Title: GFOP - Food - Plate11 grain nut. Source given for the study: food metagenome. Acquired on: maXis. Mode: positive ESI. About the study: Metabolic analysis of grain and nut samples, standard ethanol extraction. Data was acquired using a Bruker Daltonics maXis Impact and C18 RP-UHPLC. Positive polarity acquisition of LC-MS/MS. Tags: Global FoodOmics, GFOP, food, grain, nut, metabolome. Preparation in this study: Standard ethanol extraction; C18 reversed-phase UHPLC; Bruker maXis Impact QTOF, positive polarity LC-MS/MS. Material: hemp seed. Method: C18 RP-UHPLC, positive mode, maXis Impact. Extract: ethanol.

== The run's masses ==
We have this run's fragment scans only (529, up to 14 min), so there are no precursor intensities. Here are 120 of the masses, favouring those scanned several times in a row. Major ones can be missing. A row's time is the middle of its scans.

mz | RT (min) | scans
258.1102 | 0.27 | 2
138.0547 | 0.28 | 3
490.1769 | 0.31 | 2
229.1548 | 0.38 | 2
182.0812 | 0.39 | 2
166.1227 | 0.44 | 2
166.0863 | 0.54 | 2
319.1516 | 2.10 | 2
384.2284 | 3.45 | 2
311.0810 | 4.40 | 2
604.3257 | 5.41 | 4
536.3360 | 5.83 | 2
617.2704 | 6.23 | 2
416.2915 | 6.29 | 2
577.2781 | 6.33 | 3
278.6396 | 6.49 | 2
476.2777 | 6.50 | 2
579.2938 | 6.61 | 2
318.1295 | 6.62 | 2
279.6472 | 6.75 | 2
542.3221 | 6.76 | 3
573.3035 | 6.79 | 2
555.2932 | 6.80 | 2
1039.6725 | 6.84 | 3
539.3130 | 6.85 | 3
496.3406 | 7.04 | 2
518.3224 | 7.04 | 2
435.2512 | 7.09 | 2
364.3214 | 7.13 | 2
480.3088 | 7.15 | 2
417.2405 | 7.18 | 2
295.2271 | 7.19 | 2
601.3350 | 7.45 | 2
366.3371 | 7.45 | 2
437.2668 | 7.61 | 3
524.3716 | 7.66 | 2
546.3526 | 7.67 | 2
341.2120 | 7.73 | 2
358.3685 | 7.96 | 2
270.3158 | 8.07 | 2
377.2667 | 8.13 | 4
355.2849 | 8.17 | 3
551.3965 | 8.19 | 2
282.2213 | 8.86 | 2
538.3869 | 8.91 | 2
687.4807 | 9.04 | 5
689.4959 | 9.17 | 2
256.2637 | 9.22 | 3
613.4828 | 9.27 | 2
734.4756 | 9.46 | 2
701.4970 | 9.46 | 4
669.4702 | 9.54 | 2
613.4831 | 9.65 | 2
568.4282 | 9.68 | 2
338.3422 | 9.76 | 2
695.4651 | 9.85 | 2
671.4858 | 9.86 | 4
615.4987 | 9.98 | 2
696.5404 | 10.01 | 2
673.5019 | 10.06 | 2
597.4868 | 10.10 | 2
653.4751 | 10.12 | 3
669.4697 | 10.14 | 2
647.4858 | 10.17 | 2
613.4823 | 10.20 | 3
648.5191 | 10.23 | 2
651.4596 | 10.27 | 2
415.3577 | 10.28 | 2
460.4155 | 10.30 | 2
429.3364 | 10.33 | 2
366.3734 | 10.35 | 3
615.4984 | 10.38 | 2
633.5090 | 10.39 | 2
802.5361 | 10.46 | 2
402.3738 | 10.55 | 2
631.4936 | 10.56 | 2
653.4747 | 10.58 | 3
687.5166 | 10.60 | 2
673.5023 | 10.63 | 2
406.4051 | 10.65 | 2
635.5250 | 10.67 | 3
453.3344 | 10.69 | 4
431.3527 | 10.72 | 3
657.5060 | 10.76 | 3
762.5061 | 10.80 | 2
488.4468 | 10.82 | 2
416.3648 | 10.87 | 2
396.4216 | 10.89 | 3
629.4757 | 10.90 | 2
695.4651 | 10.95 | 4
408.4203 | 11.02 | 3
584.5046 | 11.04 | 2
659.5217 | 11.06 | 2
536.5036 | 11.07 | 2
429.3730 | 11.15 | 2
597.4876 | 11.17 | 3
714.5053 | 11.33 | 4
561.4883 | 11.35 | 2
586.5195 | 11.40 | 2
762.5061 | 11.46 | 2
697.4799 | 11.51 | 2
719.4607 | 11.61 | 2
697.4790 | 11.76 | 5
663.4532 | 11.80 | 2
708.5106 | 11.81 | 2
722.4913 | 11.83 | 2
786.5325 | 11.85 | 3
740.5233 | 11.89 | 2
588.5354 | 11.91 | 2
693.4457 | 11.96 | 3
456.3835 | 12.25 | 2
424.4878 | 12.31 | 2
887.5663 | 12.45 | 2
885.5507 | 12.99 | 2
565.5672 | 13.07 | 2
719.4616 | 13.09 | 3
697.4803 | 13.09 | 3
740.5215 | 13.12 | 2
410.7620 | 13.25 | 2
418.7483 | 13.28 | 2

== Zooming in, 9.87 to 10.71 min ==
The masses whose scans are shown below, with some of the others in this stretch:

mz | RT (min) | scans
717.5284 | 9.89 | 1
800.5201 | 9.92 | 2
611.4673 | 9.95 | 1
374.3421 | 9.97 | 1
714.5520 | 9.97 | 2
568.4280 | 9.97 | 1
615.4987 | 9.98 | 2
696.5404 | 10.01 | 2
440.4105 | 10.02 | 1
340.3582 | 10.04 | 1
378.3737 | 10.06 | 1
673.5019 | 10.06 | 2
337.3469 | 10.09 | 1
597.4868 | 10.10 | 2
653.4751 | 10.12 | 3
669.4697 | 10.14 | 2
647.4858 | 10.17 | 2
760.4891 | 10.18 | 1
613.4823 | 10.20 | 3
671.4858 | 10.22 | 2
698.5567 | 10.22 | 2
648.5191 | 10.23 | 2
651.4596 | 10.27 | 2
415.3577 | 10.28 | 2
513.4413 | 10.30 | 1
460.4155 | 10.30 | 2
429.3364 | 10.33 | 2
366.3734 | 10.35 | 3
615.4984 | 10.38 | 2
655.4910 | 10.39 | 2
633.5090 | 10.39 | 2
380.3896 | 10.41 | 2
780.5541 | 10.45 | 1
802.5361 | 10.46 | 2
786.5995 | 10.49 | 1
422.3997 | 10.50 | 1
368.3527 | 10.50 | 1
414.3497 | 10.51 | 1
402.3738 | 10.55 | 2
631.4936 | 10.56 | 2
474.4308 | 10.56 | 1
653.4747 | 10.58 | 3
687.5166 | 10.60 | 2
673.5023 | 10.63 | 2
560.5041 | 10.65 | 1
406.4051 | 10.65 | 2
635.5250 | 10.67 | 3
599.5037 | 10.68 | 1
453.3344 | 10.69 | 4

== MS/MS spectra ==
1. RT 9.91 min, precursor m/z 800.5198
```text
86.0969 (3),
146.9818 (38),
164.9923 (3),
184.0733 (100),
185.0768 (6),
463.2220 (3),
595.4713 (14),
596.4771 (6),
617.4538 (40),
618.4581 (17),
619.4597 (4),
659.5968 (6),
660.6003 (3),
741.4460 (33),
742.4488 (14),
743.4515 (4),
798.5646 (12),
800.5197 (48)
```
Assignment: Ion formula C44H76NNaO8P+; adduct and structure open. Estimated probability 0.98. Class: Glycerophospholipids.
Peaks: 800.5197 precursor; 741.4460 C41H67NaO8P+ loss of C3H9N; 146.9818 C2H5NaO4P+

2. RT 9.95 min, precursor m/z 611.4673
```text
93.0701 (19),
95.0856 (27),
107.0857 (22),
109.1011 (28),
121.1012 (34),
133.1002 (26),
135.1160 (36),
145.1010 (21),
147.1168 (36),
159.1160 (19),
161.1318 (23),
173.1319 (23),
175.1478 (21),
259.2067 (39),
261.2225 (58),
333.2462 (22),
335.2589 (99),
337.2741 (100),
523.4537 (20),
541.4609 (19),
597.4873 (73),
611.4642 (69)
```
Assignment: Ion formula probably C39H63O5+.
Peaks: 611.4642 precursor; 541.4609 C36H61O3+ loss of C3H2O2; 337.2741 C21H37O3+; 335.2589 C21H35O3+; 175.1478 C13H19+; 173.1319 C13H17+; 161.1318 C12H17+; 159.1160 C12H15+; 147.1168 C11H15+; 145.1010 C11H13+; 135.1160 C10H15+; 133.1002 C10H13+; 121.1012 C9H13+; 109.1011 C8H13+; 107.0857 C8H11+; 95.0856 C7H11+; 93.0701 C7H9+

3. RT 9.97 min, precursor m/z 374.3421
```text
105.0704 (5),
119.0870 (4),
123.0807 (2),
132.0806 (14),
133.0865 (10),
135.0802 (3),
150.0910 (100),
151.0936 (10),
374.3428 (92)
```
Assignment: Ion formula probably C25H44NO+. Estimated probability 0.53.
Peaks: 374.3428 precursor; 150.0910 C9H12NO+; 132.0806 C9H10N+; 105.0704 C8H9+

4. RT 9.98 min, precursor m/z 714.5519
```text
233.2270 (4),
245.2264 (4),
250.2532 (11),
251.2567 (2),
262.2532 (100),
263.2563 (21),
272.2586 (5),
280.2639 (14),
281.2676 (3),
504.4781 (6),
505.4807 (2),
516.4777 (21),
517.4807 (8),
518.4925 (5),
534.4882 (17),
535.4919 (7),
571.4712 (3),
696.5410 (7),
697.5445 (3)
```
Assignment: A weak lead: HexCer 34:2;O3, C40H75NO9, [M+H]+. Estimated probability 0.53.
Peaks: 696.5410 C40H74NO8+ loss of H2O; 534.4882 C34H64NO3+; 518.4925 C34H64NO2+; 516.4777 C34H62NO2+; 504.4781 C33H62NO2+; 280.2639 C18H34NO+; 272.2586 C16H34NO2+; 262.2532 C18H32N+; 250.2532 C17H32N+; 233.2270 C17H29+

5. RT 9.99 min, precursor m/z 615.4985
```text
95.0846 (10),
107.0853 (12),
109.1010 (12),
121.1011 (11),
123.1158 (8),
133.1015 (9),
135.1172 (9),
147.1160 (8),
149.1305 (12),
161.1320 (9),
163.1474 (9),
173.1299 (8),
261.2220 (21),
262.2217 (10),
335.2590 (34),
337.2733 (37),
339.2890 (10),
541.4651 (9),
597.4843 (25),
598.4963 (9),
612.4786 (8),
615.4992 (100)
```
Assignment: Ion formula probably C39H67O5+.
Peaks: 615.4992 precursor; 598.4963 C39H66O4+•; 339.2890 C21H39O3+; 337.2733 C21H37O3+; 335.2590 C21H35O3+; 261.2220 C18H29O+; 163.1474 C12H19+; 161.1320 C12H17+; 147.1160 C11H15+; 135.1172 C10H15+; 133.1015 C10H13+; 123.1158 C9H15+; 121.1011 C9H13+; 109.1010 C8H13+; 107.0853 C8H11+; 95.0846 C7H11+

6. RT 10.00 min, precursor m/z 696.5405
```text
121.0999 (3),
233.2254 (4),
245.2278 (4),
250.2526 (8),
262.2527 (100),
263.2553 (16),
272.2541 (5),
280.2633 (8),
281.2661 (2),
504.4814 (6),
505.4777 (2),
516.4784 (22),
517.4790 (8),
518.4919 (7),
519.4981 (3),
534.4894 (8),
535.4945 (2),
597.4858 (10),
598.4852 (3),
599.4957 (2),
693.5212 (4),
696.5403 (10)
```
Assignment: Appears at about the same time as scan 4, and together they fit one molecule, C40H75NO9, as [M+H]+ there and [M+H-H2O]+ here. That would make the ion C40H74NO8+.
Peaks: 696.5403 precursor; 597.4858 C39H65O4+; 534.4894 C34H64NO3+; 518.4919 C34H64NO2+; 516.4784 C34H62NO2+; 280.2633 C18H34NO+; 262.2527 C18H32N+; 250.2526 C17H32N+

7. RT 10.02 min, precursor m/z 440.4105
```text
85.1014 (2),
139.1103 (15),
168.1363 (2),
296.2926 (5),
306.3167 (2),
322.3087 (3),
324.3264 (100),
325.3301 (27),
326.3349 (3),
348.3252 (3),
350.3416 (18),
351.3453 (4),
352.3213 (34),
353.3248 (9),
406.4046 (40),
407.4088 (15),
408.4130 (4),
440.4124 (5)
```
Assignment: Likely formula C27H53NO3 ([M+H]+, ion C27H54NO3+). Estimated probability 0.82.
Peaks: 440.4124 precursor; 352.3213 C22H42NO2+ loss of C5H12O; 350.3416 C23H44NO+ loss of C4H10O2; 324.3264 C21H42NO+

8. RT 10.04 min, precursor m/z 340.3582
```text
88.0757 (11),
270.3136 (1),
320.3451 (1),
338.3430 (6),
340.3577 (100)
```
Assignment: Likely formula C22H45NO ([M+H]+, ion C22H46NO+). Estimated probability 0.98.
Peaks: 340.3577 precursor; 88.0757 C4H10NO+
Possible structures for C22H45NO [M+H]+ (probability): N-octadecylbutanamide, CCCCCCCCCCCCCCCCCCNC(=O)CCC (0.11); 4-octadecylmorpholine, CCCCCCCCCCCCCCCCCCN1CCOCC1 (0.06); 2-methyl-N-octadecylpropanamide, CCCCCCCCCCCCCCCCCCNC(=O)C(C)C (0.03); other (0.80)

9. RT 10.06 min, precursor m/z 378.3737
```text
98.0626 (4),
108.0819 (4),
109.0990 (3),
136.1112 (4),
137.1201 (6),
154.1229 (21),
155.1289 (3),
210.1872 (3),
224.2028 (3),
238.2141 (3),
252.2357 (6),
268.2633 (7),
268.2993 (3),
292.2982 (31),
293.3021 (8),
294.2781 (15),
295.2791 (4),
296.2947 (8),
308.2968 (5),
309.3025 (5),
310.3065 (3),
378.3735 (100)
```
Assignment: Ion formula probably C25H48NO+. Estimated probability 0.76.
Peaks: 378.3735 precursor; 296.2947 C19H38NO+ loss of C6H10; 294.2781 C19H36NO+ loss of C6H12; 268.2993 C18H38N+; 268.2633 C17H34NO+; 154.1229 C9H16NO+; 136.1112 C9H14N+

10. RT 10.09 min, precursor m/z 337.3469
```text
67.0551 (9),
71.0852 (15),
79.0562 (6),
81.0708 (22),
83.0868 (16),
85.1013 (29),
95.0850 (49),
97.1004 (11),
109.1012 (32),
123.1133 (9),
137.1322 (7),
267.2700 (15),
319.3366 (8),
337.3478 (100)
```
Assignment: Ion formula C23H45O+; adduct and structure open. Estimated probability 0.94.
Peaks: 337.3478 precursor; 319.3366 C23H43+ loss of H2O; 137.1322 C10H17+; 109.1012 C8H13+; 97.1004 C7H13+; 95.0850 C7H11+; 85.1013 C6H13+; 81.0708 C6H9+; 71.0852 C5H11+; 67.0551 C5H7+
Possible structures for C23H46O2 [M+H-H2O]+ (probability): 6-Hydroxy-4-tricosanone, CCCCCCCCCCCCCCCCCC(O)CC(=O)CCC (0.11); CCCCCCCCCCCCCCCCCCCC(=O)CCCO (in silico) (0.04); other (0.85)

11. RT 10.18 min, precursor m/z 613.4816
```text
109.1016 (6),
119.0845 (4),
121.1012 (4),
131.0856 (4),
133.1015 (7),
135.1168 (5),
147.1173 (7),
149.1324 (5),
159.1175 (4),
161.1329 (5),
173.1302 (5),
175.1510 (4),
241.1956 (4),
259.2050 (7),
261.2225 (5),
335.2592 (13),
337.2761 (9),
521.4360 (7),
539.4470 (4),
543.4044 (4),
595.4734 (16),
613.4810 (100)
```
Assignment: Likely formula C39H64O5 ([M+H]+, ion C39H65O5+). Estimated probability 0.95. Class: Glycerolipids.
Peaks: 613.4810 precursor; 595.4734 C39H63O4+ loss of H2O; 543.4044 C34H55O5+ loss of C5H10; 539.4470 C36H59O3+ loss of C3H6O2; 521.4360 C36H57O2+ loss of C3H8O3; 259.2050 C18H27O+; 241.1956 C18H25+; 161.1329 C12H17+; 159.1175 C12H15+; 149.1324 C11H17+; 147.1173 C11H15+; 135.1168 C10H15+; 133.1015 C10H13+; 131.0856 C10H11+; 121.1012 C9H13+; 119.0845 C9H11+; 109.1016 C8H13+

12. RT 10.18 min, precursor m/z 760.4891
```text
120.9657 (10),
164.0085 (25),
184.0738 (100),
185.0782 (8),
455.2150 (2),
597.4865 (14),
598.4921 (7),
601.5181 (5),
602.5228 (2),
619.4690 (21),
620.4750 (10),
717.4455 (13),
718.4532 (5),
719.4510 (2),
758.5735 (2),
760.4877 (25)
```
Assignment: Ion formula C41H72NNaO8P+; adduct and structure open. Estimated probability 0.98.
Peaks: 760.4877 precursor; 717.4455 C39H67NaO8P+ loss of C2H5N; 619.4690 C39H64NaO4+; 164.0085 C2H8NNaO4P+

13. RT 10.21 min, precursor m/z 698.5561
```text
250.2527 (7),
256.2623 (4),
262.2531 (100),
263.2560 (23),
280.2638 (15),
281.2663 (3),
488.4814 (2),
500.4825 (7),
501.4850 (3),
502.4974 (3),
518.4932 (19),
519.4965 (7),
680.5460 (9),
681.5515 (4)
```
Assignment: Likely formula C40H75NO8 ([M+H]+, ion C40H76NO8+). Estimated probability 0.99.
Peaks: 680.5460 C40H74NO7+ loss of H2O; 518.4932 C34H64NO2+; 500.4825 C34H62NO+; 280.2638 C18H34NO+; 262.2531 C18H32N+; 250.2527 C17H32N+

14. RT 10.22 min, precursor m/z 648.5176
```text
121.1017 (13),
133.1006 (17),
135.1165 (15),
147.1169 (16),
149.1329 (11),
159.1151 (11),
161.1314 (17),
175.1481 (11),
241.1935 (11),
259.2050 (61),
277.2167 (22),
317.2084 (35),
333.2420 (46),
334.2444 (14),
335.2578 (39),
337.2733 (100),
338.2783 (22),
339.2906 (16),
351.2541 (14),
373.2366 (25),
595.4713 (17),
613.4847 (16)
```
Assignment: Ion formula probably C39H70NO6+.
Peaks: 595.4713 C39H63O4+ loss of 2 H2O + NH3; 351.2541 C24H33NO+•; 339.2906 C24H37N+•; 337.2733 C21H37O3+; 335.2578 C21H35O3+; 333.2420 C21H33O3+; 277.2167 C18H29O2+; 259.2050 C18H27O+; 175.1481 C13H19+; 161.1314 C12H17+; 149.1329 C11H17+; 147.1169 C11H15+; 135.1165 C10H15+; 133.1006 C10H13+; 121.1017 C9H13+

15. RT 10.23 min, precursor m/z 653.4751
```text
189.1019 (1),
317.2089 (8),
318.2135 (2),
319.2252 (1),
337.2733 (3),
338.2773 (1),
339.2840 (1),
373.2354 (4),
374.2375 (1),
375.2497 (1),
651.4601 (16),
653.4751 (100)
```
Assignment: Ion formula probably C39H66NaO6+. Another ion of the same compound would help confirm this.

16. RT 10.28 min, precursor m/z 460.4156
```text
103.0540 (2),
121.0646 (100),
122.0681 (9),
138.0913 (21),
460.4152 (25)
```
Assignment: [M+H]+ of C30H53NO2; probably N-Docosanoyltyramine, CCCCCCCCCCCCCCCCCCCCCC(=O)NCCc1ccc(O)cc1 or a near isomer. Estimated probability 0.83. Class: Phenols.
Peaks: 460.4152 precursor; 138.0913 C8H12NO+; 121.0646 C8H9O+
Possible structures for C30H53NO2 [M+H]+ (probability): N-Docosanoyltyramine, CCCCCCCCCCCCCCCCCCCCCC(=O)NCCc1ccc(O)cc1 (0.50); other (0.50)

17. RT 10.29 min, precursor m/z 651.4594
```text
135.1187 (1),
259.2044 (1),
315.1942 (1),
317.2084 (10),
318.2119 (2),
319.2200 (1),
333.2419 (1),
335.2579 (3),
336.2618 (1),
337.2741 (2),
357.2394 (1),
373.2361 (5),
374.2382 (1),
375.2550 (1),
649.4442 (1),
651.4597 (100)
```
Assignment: Likely formula C39H64O6 ([M+Na]+, ion C39H64NaO6+). Estimated probability 0.73.
Peaks: 651.4597 precursor; 373.2361 C23H33O4+; 357.2394 C21H34NaO3+; 337.2741 C21H37O3+; 335.2579 C21H35O3+; 333.2419 C21H33O3+; 317.2084 C18H30NaO3+; 315.1942 C20H27O3+

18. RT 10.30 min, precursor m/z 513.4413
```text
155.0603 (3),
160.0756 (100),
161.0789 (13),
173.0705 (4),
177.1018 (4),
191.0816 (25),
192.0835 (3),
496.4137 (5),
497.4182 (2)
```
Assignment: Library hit: CCCCCCCCCCCCCCCCCCCCCCC(=O)NCCc1c[nH]c2ccc(O)cc12; C33H56N2O2; [M+H]+. Chain isomers are possible.
Peaks: 496.4137 C33H54NO2+ loss of NH3; 177.1018 C10H13N2O+; 160.0756 C10H10NO+

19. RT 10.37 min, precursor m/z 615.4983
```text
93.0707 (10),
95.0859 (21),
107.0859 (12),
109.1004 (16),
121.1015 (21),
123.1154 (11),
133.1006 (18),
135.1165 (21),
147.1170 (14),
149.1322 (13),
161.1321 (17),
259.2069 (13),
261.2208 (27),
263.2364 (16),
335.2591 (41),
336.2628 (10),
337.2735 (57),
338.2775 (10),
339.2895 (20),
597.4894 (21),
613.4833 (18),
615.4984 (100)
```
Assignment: Ion formula C39H67O5+; adduct and structure open. Estimated probability 1.00.
Peaks: 615.4984 precursor; 597.4894 C39H65O4+ loss of H2O; 339.2895 C21H39O3+; 337.2735 C21H37O3+; 335.2591 C21H35O3+; 263.2364 C18H31O+; 261.2208 C18H29O+; 161.1321 C12H17+; 149.1322 C11H17+; 147.1170 C11H15+; 135.1165 C10H15+; 133.1006 C10H13+; 121.1015 C9H13+; 109.1004 C8H13+; 107.0859 C8H11+; 95.0859 C7H11+; 93.0707 C7H9+

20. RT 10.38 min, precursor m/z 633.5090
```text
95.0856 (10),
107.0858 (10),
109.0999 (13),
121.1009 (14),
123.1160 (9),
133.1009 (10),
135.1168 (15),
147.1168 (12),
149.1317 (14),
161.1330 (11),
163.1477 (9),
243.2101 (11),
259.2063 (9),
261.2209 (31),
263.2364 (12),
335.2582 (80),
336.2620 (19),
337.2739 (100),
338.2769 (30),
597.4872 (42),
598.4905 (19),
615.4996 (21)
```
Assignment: [M+H]+ of C39H68O6; a weak lead is CCCCCC=CCC=CCCCCCCCC(=O)OCC(COO)OC(=O)CCCCCCCC=CCC=CCCCCC or something close to it. Estimated probability 0.52. Class: Glycerolipids.
Peaks: 615.4996 C39H67O5+ loss of H2O; 597.4872 C39H65O4+ loss of 2 H2O; 337.2739 C21H37O3+; 335.2582 C21H35O3+; 263.2364 C18H31O+; 261.2209 C18H29O+; 259.2063 C18H27O+; 243.2101 C18H27+; 163.1477 C12H19+; 161.1330 C12H17+; 149.1317 C11H17+; 147.1168 C11H15+; 135.1168 C10H15+; 133.1009 C10H13+; 123.1160 C9H15+; 121.1009 C9H13+; 107.0858 C8H11+; 95.0856 C7H11+

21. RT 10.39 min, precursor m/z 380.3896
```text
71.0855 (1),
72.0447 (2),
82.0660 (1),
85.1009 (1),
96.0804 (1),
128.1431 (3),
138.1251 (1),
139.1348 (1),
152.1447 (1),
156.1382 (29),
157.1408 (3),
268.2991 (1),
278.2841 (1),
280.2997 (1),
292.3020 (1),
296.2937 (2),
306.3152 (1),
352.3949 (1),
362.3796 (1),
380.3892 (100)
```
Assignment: Ion formula C25H50NO+; adduct and structure open. Estimated probability 0.96.
Peaks: 380.3892 precursor; 296.2937 C19H38NO+ loss of C6H12; 268.2991 C18H38N+; 156.1382 C9H18NO+; 128.1431 C8H18N+; 72.0447 C3H6NO+

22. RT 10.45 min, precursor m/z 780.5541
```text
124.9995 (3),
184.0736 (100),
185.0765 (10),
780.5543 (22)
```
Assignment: phosphatidylcholine; PC 36:5; C44H78NO8P; [M+H]+.
Peaks: 780.5543 precursor; 184.0736 C5H15NO4P+

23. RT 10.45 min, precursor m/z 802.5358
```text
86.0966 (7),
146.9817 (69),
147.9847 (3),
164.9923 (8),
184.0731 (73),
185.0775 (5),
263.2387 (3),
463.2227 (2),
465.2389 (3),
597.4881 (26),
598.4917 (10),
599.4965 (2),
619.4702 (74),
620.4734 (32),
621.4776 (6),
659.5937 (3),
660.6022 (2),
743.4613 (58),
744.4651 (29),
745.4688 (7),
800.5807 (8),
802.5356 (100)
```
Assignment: Elutes with scan 22, and together they fit one molecule, C44H78NO8P, as [M+H]+ there and [M+Na]+ here. So this ion is probably C44H78NNaO8P+.
Peaks: 802.5356 precursor; 743.4613 C41H69NaO8P+ loss of C3H9N; 597.4881 C39H65O4+; 164.9923 C2H7NaO5P+; 146.9817 C2H5NaO4P+; 86.0966 C5H12N+

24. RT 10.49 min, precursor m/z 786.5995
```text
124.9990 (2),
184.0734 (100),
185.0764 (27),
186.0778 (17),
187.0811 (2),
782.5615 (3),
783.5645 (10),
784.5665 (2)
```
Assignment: [M+H]+ of PC 36:2, C44H84NO8P (rule-based lipid annotation). Only the total of carbons and double bonds is known.
Peaks: 184.0734 C5H15NO4P+

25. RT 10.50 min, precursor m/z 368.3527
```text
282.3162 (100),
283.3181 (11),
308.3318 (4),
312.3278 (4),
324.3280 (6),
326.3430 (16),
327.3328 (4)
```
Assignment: Ion formula C23H46NO2+; adduct and structure open. Estimated probability 0.99.
Peaks: 308.3318 C21H42N+ loss of C2H4O2; 282.3162 C19H40N+ loss of C4H6O2

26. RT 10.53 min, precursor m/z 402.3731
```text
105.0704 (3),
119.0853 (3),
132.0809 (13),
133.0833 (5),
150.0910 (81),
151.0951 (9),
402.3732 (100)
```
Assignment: Likely formula C27H47NO ([M+H]+, ion C27H48NO+). Estimated probability 0.78.
Peaks: 402.3732 precursor; 150.0910 C9H12NO+; 132.0809 C9H10N+
Possible structures for C27H47NO [M+H]+ (probability): N-octadecyl-3-phenylpropanamide, CCCCCCCCCCCCCCCCCCNC(=O)CCc1ccccc1 (0.18); CCCCCCCCCCCCCCCCCCNC(=O)c1ccc(CC)cc1 (in silico) (0.11); other (0.71)

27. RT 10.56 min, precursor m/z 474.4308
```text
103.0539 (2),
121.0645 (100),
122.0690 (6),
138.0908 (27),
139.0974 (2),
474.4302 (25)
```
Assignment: Ion formula C31H56NO2+; adduct and structure open. Estimated probability 1.00.
Peaks: 474.4302 precursor; 138.0908 C8H12NO+; 121.0645 C8H9O+

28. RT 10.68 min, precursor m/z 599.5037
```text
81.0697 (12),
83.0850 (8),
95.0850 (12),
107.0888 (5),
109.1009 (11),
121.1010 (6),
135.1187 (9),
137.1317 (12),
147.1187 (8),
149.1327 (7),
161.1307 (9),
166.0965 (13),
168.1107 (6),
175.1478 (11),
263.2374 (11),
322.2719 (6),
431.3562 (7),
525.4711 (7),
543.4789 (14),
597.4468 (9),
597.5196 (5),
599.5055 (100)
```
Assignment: Ion formula C39H67O4+; adduct and structure open. Estimated probability 0.92.
Peaks: 599.5055 precursor; 543.4789 C36H63O3+ loss of C3H4O; 263.2374 C18H31O+; 175.1478 C13H19+; 149.1327 C11H17+; 137.1317 C10H17+; 121.1010 C9H13+; 109.1009 C8H13+; 95.0850 C7H11+; 83.0850 C6H11+; 81.0697 C6H9+

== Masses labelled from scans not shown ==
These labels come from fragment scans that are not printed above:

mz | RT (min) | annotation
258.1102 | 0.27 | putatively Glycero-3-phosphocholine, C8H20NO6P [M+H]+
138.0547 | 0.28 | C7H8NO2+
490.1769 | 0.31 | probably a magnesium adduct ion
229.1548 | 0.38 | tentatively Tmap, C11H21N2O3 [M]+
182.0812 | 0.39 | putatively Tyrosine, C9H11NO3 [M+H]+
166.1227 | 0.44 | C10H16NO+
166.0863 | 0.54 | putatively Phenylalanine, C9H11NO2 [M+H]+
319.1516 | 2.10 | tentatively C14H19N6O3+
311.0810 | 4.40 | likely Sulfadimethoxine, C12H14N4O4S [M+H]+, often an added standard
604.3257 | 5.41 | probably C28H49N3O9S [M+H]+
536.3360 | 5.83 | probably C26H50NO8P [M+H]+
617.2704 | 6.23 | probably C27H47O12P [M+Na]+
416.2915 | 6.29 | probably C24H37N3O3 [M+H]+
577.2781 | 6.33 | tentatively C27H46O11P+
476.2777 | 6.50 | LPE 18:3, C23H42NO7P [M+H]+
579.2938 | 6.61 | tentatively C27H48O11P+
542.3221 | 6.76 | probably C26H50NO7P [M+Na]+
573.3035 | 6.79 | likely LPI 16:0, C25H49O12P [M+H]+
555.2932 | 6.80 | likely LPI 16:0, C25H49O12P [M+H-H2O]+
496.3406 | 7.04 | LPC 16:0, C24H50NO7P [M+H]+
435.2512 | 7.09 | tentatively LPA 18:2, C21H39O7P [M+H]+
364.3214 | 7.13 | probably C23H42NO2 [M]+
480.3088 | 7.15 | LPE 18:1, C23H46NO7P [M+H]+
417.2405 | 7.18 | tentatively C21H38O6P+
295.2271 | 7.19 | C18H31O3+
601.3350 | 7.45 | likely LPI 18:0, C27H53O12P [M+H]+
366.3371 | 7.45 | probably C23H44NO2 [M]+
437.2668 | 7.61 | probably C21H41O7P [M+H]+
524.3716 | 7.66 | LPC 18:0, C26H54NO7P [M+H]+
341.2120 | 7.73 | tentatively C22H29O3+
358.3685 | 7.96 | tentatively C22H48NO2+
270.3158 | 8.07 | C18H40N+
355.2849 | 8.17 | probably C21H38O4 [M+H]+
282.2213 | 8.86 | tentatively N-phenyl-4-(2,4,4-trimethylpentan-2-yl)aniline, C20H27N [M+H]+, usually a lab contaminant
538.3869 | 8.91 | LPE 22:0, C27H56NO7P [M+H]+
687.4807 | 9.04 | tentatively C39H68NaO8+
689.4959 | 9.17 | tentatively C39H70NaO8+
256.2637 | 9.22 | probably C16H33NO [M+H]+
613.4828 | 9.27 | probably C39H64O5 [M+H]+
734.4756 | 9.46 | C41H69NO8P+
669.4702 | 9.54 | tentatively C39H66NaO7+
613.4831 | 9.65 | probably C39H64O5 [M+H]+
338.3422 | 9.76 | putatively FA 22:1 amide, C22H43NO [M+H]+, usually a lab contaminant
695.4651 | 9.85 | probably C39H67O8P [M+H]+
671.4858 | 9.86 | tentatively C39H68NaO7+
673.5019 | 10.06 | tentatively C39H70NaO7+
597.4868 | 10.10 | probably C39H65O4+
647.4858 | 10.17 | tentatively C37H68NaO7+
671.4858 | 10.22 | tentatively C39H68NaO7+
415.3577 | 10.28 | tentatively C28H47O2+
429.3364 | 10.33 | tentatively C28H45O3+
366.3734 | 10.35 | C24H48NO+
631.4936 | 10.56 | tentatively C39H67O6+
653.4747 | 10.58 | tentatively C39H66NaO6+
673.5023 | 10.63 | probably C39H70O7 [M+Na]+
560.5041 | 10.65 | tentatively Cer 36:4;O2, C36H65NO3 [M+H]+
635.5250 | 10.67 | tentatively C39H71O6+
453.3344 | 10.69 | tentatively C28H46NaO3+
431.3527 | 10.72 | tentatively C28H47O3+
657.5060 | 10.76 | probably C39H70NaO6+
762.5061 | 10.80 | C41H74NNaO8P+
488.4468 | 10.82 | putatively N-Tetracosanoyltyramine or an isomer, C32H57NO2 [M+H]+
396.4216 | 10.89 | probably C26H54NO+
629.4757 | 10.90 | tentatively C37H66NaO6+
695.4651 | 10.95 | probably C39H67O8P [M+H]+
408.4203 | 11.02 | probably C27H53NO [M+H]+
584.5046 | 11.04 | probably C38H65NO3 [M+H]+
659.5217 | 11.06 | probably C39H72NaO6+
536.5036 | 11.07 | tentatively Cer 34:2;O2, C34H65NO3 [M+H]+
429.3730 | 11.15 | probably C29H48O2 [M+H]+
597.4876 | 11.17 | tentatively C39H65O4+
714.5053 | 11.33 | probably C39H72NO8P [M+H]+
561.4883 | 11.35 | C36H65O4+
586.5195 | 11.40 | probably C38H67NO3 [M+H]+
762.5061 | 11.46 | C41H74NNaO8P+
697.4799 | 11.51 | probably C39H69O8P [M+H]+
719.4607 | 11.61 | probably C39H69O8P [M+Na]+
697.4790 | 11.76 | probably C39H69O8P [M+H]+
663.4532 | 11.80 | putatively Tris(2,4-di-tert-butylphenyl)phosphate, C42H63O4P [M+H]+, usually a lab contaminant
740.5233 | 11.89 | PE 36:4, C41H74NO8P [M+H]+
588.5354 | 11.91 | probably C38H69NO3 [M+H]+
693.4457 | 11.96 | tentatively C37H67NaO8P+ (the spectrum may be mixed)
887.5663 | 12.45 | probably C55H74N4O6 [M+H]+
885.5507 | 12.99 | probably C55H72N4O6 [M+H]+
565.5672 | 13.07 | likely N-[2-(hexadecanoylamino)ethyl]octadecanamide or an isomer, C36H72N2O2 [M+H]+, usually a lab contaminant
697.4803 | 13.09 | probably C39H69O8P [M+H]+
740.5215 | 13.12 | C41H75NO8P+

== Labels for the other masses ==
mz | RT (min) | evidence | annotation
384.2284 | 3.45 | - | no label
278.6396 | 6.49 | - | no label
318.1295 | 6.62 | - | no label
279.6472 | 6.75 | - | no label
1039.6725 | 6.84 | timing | probably [2M+H]+ of the molecule that gives 542.3221 (C26H50NO7P)
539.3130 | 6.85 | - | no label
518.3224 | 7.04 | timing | probably [M+Na]+ of the molecule that gives 496.3406 (LPC 16:0)
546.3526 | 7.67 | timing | probably [M+Na]+ of the molecule that gives 524.3716 (LPC 18:0)
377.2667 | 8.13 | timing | probably [M+Na]+ of the molecule that gives 355.2849 (C21H38O4)
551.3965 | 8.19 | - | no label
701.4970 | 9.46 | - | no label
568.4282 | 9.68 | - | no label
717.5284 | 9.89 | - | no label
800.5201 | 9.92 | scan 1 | C44H76NNaO8P+
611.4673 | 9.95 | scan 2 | tentatively C39H63O5+
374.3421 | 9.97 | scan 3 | tentatively C25H44NO+
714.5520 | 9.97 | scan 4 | tentatively HexCer 34:2;O3, C40H75NO9 [M+H]+
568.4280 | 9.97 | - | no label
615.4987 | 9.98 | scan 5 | tentatively C39H67O5+
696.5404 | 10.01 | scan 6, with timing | probably [M+H-H2O]+ of the molecule that gives 714.5520 (tentatively HexCer 34:2;O3)
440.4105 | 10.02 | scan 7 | probably C27H53NO3 [M+H]+
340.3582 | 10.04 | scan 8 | probably C22H45NO [M+H]+
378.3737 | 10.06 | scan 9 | tentatively C25H48NO+
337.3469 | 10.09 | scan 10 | C23H45O+
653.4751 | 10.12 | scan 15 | tentatively C39H66NaO6+
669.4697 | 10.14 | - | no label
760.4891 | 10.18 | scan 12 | C41H72NNaO8P+
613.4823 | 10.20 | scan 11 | probably C39H64O5 [M+H]+
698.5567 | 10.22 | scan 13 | probably C40H75NO8 [M+H]+
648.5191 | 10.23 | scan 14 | tentatively C39H70NO6+
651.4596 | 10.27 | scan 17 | probably C39H64O6 [M+Na]+
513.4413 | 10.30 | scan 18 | putatively CCCCCCCCCCCCCCCCCCCCCCC(=O)NCCc1c[nH]c2ccc(O)cc12 or an isomer, C33H56N2O2 [M+H]+
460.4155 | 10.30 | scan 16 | likely N-Docosanoyltyramine or an isomer, C30H53NO2 [M+H]+
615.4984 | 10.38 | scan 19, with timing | probably [M+H-H2O]+ of the molecule that gives 633.5090 (C39H68O6)
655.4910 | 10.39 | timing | probably [M+Na]+ of the molecule that gives 633.5090 (C39H68O6)
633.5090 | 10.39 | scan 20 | tentatively CCCCCC=CCC=CCCCCCCCC(=O)OCC(COO)OC(=O)CCCCCCCC=CCC=CCCCCC or an isomer, C39H68O6 [M+H]+
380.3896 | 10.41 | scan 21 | C25H50NO+
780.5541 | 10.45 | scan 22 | PC 36:5, C44H78NO8P [M+H]+
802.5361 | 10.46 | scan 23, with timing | probably [M+Na]+ of the molecule that gives 780.5541 (PC 36:5)
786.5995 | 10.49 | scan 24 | PC 36:2, C44H84NO8P [M+H]+
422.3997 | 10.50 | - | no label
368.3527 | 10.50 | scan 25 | C23H46NO2+
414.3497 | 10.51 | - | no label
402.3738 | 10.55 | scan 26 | probably C27H47NO [M+H]+
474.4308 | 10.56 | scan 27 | C31H56NO2+
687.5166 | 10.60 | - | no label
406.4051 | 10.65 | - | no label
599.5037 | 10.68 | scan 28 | C39H67O4+
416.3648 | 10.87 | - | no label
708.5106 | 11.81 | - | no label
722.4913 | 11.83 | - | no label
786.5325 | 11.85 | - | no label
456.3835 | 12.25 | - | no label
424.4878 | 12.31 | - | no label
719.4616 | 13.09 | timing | probably [M+Na]+ of the molecule that gives 697.4803 (C39H69O8P)
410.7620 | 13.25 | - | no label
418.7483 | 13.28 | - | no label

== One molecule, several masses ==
- At 6.76 min, 2 masses probably come from one molecule, C26H50NO7P: 542.3221 [M+Na]+ and 1039.6725 [2M+H]+.
- At 7.04 min, 2 masses probably come from one molecule, LPC 16:0 (C24H50NO7P): 496.3406 [M+H]+ and 518.3224 [M+Na]+.
- At 7.66 min, 2 masses probably come from one molecule, LPC 18:0 (C26H54NO7P): 524.3716 [M+H]+ and 546.3526 [M+Na]+.
- At 8.17 min, 2 masses probably come from one molecule, C21H38O4: 355.2849 [M+H]+ and 377.2667 [M+Na]+.
- At 9.97 min, 2 masses probably come from one molecule, tentatively HexCer 34:2;O3 (C40H75NO9): 714.5520 [M+H]+ and 696.5404 [M+H-H2O]+.
- At 10.39 min, 3 masses probably come from one molecule, tentatively CCCCCC=CCC=CCCCCCCCC(=O)OCC(COO)OC(=O)CCCCCCCC=CCC=CCCCCC or an isomer (C39H68O6): 633.5090 [M+H]+, 655.4910 [M+Na]+ and 615.4984 [M+H-H2O]+.
- At 10.45 min, 2 masses probably come from one molecule, PC 36:5 (C44H78NO8P): 780.5541 [M+H]+ and 802.5361 [M+Na]+.
- At 13.09 min, 2 masses probably come from one molecule, C39H69O8P: 697.4803 [M+H]+ and 719.4616 [M+Na]+.